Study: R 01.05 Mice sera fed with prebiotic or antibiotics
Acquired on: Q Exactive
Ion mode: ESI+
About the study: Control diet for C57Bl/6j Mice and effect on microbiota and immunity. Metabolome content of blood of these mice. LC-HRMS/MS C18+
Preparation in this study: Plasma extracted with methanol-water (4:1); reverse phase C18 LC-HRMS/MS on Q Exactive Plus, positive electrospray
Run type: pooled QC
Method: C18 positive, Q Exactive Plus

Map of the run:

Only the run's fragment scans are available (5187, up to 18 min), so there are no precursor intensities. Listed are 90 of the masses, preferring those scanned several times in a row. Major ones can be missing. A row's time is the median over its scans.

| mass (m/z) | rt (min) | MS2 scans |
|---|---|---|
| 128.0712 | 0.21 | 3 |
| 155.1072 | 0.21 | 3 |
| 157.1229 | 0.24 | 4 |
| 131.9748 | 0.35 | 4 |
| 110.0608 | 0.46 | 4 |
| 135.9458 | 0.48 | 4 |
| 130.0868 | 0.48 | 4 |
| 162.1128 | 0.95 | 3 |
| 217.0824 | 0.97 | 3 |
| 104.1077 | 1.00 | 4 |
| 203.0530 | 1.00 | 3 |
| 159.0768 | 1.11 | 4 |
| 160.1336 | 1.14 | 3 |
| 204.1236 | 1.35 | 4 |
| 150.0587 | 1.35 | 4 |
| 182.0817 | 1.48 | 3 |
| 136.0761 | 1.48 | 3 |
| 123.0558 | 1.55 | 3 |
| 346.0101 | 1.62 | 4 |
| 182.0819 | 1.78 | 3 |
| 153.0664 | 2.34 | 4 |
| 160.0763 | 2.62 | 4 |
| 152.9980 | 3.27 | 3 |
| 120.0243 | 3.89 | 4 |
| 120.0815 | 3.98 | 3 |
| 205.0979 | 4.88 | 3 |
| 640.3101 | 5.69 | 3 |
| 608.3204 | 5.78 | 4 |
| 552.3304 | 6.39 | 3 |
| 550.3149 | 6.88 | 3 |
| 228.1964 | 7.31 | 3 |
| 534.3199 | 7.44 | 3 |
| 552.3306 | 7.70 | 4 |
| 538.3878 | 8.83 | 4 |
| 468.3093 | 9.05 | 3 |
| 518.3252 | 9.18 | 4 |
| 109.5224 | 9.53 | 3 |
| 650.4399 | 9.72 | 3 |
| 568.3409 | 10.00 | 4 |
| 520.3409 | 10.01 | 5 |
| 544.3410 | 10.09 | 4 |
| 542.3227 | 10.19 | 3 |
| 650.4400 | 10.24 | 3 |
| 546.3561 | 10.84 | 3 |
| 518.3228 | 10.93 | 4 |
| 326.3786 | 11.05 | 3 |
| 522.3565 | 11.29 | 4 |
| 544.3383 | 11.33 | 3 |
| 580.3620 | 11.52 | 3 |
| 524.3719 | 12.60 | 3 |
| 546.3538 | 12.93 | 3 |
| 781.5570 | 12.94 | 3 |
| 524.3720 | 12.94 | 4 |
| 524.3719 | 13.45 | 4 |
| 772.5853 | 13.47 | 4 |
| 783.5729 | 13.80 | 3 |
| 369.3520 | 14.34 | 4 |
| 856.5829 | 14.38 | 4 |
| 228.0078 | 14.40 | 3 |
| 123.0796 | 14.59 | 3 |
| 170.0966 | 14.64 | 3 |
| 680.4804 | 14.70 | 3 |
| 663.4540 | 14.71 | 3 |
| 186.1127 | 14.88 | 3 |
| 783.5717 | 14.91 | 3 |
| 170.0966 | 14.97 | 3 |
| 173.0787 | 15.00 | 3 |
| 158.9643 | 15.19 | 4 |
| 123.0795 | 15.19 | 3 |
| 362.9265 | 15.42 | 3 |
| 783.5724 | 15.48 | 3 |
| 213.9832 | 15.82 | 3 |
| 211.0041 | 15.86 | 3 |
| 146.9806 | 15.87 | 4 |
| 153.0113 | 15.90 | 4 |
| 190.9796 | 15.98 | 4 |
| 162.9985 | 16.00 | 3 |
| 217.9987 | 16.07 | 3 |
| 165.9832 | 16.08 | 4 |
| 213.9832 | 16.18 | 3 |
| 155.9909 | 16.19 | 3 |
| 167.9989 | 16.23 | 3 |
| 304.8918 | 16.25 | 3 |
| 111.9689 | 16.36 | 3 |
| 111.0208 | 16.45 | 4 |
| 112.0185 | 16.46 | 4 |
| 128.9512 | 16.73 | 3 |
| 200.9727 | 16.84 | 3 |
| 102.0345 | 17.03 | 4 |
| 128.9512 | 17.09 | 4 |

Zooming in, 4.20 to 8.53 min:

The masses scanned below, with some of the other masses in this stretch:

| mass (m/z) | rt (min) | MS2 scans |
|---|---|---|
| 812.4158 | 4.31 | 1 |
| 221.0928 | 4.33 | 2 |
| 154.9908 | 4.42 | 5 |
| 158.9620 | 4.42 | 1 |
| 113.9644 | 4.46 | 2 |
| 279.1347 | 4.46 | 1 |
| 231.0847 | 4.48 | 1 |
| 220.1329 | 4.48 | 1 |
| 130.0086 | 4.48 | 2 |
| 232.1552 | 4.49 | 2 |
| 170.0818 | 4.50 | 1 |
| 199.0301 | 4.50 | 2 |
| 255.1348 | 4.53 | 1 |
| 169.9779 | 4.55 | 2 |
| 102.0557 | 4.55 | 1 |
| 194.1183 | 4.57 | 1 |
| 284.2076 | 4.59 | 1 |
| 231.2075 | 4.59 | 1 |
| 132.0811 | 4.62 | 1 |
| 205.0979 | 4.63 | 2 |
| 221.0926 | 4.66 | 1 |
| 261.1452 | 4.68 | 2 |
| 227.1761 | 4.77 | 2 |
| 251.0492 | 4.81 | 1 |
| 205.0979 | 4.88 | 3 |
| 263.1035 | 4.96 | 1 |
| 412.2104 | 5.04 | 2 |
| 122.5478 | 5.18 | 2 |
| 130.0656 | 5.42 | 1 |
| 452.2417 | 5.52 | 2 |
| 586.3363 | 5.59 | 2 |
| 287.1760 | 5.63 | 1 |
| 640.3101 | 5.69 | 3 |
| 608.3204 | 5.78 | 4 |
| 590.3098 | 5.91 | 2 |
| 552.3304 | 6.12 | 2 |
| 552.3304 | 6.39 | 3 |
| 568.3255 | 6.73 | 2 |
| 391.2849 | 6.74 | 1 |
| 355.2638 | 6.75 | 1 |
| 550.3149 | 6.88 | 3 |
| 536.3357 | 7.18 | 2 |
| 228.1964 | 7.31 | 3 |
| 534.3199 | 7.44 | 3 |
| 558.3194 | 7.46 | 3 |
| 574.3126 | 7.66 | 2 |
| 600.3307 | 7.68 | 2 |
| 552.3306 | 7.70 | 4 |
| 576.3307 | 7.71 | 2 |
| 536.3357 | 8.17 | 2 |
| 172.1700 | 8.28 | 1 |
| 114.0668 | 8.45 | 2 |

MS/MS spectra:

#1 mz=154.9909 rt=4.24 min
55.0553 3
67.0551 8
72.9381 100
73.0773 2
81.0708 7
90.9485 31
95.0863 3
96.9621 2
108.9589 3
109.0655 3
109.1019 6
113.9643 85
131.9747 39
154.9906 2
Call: Reads as inorganic or metal-containing ion. (p = 0.80)

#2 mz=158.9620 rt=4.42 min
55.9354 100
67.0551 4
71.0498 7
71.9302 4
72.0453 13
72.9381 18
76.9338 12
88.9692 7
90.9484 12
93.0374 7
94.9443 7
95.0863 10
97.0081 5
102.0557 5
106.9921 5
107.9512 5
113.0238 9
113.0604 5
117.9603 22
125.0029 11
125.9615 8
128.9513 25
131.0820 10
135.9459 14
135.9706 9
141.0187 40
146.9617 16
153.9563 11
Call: Reads as salt cluster ion. (p = 0.97)

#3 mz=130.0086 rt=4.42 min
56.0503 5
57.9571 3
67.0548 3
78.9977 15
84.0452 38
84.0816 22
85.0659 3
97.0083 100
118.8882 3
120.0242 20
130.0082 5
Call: Probably not a sample metabolite as such: aluminium adduct ion, AlC3H5NO3+. (p = 0.52)

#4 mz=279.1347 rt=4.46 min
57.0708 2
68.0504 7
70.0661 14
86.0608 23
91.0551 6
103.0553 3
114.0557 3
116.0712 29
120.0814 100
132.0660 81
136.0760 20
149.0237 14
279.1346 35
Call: Likely tyrosyl-proline, NC(Cc1ccc(O)cc1)C(=O)N1CCCC1C(=O)O or a close isomer (C14H18N2O4, [M+H]+). (p = 0.71).
Structure candidates for C14H18N2O4 [M+H]+, most likely first: tyrosyl-proline, NC(Cc1ccc(O)cc1)C(=O)N1CCCC1C(=O)O: 0.32 | NC(Cc1ccccc1)C(=O)N1CC(O)CC1C(=O)O: 0.12 | something else: 0.56
Peaks: 279.1346 C14H19N2O4+ (precursor) | 149.0237 C8H5O3+ | 136.0760 C8H10NO+ | 132.0660 C5H10NO3+ | 120.0814 C8H10N+ | 116.0712 C5H10NO2+ | 91.0551 C7H7+ | 86.0608 C4H8NO+ | 70.0661 C4H8N+ | 68.0504 C4H6N+

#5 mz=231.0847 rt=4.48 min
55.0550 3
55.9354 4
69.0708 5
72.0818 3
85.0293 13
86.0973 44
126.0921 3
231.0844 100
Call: Low-mass fragments fit 126.0921 C7H12NO+, 72.0818 C4H10N+, 69.0708 C5H9+, 55.0550 C4H7+. No confident formula. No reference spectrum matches.

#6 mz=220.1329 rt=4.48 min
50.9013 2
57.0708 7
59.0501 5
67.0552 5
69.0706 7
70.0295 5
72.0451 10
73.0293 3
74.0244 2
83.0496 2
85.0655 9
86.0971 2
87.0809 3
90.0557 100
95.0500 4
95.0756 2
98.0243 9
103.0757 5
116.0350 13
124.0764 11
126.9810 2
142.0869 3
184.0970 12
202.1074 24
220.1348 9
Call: Low-mass fragments fit 124.0764 C7H10NO+, 98.0243 C4H4NO2+, 90.0557 C3H8NO2+, 85.0655 C5H9O+, 72.0451 C3H6NO+, 70.0295 C3H4NO+, 69.0706 C5H9+, 59.0501 C3H7O+, 57.0708 C4H9+. Ranked ion formulas (unconfirmed): C13H18NO2+ 0.24. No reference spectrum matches.

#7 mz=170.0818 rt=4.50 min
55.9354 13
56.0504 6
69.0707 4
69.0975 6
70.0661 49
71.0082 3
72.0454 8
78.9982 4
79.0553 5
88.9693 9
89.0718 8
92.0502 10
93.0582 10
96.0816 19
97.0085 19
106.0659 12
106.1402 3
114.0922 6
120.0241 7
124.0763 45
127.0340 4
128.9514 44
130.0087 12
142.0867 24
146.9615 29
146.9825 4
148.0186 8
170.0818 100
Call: Ion formula probably C8H12NO3+. (p = 0.71).
Peaks: 170.0818 C8H12NO3+ (precursor) | 142.0867 C7H12NO2+ (loss of CO) | 124.0763 C7H10NO+ (loss of CH2O2) | 114.0922 C6H12NO+ (loss of C2O2) | 106.0659 C7H8N+ (loss of CH2O2 + H2O) | 96.0816 C6H10N+ (loss of C2H2O3) | 93.0582 C6H7N+• | 92.0502 C6H6N+ (loss of C2H6O3) | 79.0553 C6H7+ (loss of C2H5NO3) | 72.0454 C3H6NO+ (loss of C5H6O2) | 70.0661 C4H8N+ | 69.0707 C5H9+ | 56.0504 C3H6N+

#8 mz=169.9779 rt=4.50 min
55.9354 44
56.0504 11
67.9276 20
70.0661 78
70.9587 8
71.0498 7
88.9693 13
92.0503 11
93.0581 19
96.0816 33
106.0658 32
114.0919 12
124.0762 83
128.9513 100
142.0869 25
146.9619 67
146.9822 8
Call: Probably not a sample metabolite as such: iron adduct ion, FeC4H6N2O2+. (p = 0.83)

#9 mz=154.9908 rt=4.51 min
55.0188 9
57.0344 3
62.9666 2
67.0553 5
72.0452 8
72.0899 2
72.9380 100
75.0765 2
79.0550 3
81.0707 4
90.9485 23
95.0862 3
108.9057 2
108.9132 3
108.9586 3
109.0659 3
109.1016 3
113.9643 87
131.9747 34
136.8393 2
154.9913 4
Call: Reads as inorganic or metal-containing ion. (p = 0.80)

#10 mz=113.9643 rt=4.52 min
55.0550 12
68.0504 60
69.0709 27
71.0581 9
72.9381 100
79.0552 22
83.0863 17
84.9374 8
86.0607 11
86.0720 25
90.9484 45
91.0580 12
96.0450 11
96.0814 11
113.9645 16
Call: Probably not a sample metabolite as such: iron adduct ion, FeC2H4NO+. (p = 0.97)

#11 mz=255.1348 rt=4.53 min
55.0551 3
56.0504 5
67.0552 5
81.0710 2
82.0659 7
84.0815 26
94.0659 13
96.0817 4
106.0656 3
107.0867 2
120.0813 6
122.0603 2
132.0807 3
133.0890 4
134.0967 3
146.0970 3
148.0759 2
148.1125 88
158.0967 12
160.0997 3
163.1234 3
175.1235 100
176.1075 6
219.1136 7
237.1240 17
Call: [M+H]+ of C12H18N2O4, probably pyrraline, NC(CCCCn1c(C=O)ccc1CO)C(=O)O. (p = 0.70).
Structure candidates for C12H18N2O4 [M+H]+, most likely first: pyrraline, NC(CCCCn1c(C=O)ccc1CO)C(=O)O: 0.70 | NC(CCCCc1cc(CO)[nH]c1C=O)C(=O)O: 0.04 | something else: 0.26
Peaks: 237.1240 C12H17N2O3+ (loss of H2O) | 219.1136 C12H15N2O2+ (loss of 2 H2O) | 176.1075 C11H14NO+ (loss of CH5NO3) | 175.1235 C11H15N2+ (loss of CH4O4) | 158.0967 C11H12N+ | 148.1125 C10H14N+ | 120.0813 C8H10N+ | 96.0817 C6H10N+ | 94.0659 C6H8N+ | 84.0815 C5H10N+ | 82.0659 C5H8N+ | 67.0552 C5H7+ | 56.0504 C3H6N+

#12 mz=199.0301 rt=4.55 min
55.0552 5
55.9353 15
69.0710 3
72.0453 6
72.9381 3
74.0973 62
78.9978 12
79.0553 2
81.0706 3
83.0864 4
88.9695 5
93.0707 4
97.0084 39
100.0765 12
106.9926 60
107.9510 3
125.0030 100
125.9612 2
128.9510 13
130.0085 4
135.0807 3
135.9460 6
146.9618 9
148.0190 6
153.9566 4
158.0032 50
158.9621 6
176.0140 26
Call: Low-mass fragments fit 72.0453 C3H6NO+. No confident formula. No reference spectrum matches.

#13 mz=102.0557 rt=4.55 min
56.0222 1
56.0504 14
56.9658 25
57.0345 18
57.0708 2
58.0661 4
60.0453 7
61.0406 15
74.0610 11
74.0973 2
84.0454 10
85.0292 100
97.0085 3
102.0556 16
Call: Likely formula C4H7NO2 ([M+H]+, ion C4H8NO2+). (p = 0.74).
Structure candidates for C4H7NO2 [M+H]+, most likely first: Acetoacetamide, CC(=O)CC(N)=O: 0.27 | something else: 0.73
Peaks: 102.0556 C4H8NO2+ (precursor) | 85.0292 C4H5O2+ (loss of NH3) | 84.0454 C4H6NO+ (loss of H2O) | 74.0610 C3H8NO+ (loss of CO) | 60.0453 C2H6NO+ (loss of C2H2O) | 57.0345 C3H5O+ (loss of CH3NO) | 56.0504 C3H6N+ (loss of CH2O2)

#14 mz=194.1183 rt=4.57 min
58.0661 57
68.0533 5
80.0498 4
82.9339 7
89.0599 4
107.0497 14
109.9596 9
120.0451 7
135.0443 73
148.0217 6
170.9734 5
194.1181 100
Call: Tentatively (4-carboxyphenyl)methyl-trimethylazanium, C[N+](C)(C)Cc1ccc(C(=O)O)cc1 (C11H16NO2, [M]+). (p = 0.55).
Structure candidates for C11H16NO2 [M]+, most likely first: (4-carboxyphenyl)methyl-trimethylazanium, C[N+](C)(C)Cc1ccc(C(=O)O)cc1: 0.55 | (3-carboxyphenyl)methyl-trimethylazanium, C[N+](C)(C)Cc1cccc(C(=O)O)c1: 0.06 | something else: 0.39
Peaks: 194.1181 C11H16NO2+ (precursor) | 135.0443 C8H7O2+ (loss of C3H9N) | 120.0451 C7H6NO+ (loss of C4H10O) | 107.0497 C7H7O+ (loss of C4H9NO) | 80.0498 C5H6N+ | 58.0661 C3H8N+

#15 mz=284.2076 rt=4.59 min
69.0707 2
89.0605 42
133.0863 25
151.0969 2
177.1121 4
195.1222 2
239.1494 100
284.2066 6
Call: Tentatively 3,6,9,12,15-Pentaoxaheptadecan-1-ol, CCOCCOCCOCCOCCOCCO (C12H26O6, [M+NH4]+). (p = 0.54).
Structure candidates for C12H26O6 [M+NH4]+, most likely first: 3,6,9,12,15-Pentaoxaheptadecan-1-ol, CCOCCOCCOCCOCCOCCO: 0.54 | something else: 0.46
Peaks: 284.2066 C12H30NO6+ (precursor) | 239.1494 C10H23O6+ (loss of C2H7N) | 133.0863 C6H13O3+ | 89.0605 C4H9O2+

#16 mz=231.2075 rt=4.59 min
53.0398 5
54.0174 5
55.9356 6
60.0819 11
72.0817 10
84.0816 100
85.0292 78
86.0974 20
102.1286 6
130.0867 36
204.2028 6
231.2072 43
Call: Ion formula probably C12H27N2O2+. This spectrum alone may not be enough to confirm it. (p = 0.84).
Structure candidates for C12H26N2O2 [M+H]+, most likely first: 2-amino-6-(dipropylamino)hexanoic acid, CCCN(CCC)CCCCC(N)C(=O)O: 0.15 | 2-amino-6-(hexylamino)hexanoic acid, CCCCCCNCCCCC(N)C(=O)O: 0.14 | something else: 0.71
Peaks: 231.2072 C12H27N2O2+ (precursor) | 130.0867 C6H12NO2+ | 102.1286 C6H16N+ | 86.0974 C5H12N+ | 85.0292 C4H5O2+ | 84.0816 C5H10N+ | 72.0817 C4H10N+ | 60.0819 C3H10N+ | 53.0398 C4H5+

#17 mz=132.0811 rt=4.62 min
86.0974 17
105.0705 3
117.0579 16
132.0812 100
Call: Ion formula C9H10N+; adduct and structure open. This scan alone may not settle the call. (p = 0.98).
Peaks: 132.0812 C9H10N+ (precursor) | 117.0579 C8H7N+• | 105.0705 C8H9+ (loss of HCN)

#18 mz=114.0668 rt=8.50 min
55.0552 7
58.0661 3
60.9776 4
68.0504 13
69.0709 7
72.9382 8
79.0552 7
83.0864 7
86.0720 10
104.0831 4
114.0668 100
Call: Ion formula C4H8N3O+; adduct and structure open.

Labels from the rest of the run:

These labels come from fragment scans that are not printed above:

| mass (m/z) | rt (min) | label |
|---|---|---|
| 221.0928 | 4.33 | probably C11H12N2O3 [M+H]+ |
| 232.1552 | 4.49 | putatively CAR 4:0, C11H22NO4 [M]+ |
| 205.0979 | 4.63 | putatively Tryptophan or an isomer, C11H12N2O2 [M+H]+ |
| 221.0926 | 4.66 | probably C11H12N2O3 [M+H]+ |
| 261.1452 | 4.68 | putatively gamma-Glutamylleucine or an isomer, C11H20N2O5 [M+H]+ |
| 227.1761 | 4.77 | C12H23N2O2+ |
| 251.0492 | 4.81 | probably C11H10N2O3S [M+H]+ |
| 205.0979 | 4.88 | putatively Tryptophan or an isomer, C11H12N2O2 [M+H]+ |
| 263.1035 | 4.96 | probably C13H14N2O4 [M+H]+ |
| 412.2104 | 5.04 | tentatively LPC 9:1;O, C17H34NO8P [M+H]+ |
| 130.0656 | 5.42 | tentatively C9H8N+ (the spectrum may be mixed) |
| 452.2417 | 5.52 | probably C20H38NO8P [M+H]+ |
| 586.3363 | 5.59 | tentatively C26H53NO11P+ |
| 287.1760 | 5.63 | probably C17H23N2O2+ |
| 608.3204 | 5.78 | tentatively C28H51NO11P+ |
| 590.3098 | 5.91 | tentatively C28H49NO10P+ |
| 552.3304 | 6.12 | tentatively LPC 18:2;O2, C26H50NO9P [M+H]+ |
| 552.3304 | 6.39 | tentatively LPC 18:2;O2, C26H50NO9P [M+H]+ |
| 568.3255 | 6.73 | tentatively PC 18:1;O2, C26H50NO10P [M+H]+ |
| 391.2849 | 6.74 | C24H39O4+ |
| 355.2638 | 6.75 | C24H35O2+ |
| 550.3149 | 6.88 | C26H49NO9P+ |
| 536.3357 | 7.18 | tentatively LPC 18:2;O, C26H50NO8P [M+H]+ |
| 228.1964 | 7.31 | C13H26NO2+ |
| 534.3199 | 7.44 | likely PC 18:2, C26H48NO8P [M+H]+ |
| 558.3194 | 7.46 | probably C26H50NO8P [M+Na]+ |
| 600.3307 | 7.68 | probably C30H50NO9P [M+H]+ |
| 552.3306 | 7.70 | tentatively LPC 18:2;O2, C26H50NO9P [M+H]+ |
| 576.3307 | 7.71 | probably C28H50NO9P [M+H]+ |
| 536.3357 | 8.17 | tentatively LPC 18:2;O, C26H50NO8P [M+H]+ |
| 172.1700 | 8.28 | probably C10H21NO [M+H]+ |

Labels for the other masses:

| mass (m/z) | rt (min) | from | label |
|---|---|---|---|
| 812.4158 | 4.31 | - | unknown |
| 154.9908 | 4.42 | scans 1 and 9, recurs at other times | probably an inorganic or metal-containing ion (perhaps background, or a peak's tail) |
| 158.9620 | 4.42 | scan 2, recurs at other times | probably a salt cluster ion (perhaps background, or a peak's tail) |
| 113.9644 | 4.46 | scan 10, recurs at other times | probably an iron adduct ion (perhaps background, or a peak's tail) |
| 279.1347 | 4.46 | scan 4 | likely tyrosyl-proline or an isomer, C14H18N2O4 [M+H]+ |
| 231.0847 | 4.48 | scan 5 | unknown |
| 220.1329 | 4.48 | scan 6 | unknown |
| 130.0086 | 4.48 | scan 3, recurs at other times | probably an aluminium adduct ion (perhaps background, or a peak's tail) |
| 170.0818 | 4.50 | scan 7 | tentatively C8H12NO3+ |
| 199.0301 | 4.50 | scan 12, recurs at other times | unknown (perhaps background, or a peak's tail) |
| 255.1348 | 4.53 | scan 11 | likely pyrraline, C12H18N2O4 [M+H]+ |
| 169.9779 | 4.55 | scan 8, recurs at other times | probably an iron adduct ion (perhaps background, or a peak's tail) |
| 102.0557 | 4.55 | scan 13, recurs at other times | probably C4H7NO2 [M+H]+ (perhaps background, or a peak's tail) |
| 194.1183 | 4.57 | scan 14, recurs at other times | tentatively (4-carboxyphenyl)methyl-trimethylazanium, C11H16NO2 [M]+, usually a lab contaminant (perhaps background, or a peak's tail) |
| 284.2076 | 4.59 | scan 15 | tentatively 3,6,9,12,15-Pentaoxaheptadecan-1-ol, C12H26O6 [M+NH4]+, usually a lab contaminant |
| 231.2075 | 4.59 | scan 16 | tentatively C12H27N2O2+ |
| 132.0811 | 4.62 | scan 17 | probably C9H10N+ |
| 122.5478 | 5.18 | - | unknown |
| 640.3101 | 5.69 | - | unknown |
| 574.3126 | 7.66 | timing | probably [M+Na]+ of the molecule that gives 552.3306 (tentatively LPC 18:2;O2) |
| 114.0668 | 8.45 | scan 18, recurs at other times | probably C4H8N3O+ (perhaps background, or a peak's tail) |

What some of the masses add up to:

- At 7.70 min, 2 masses probably come from one molecule, tentatively LPC 18:2;O2 (C26H50NO9P): 552.3306 [M+H]+ and 574.3126 [M+Na]+.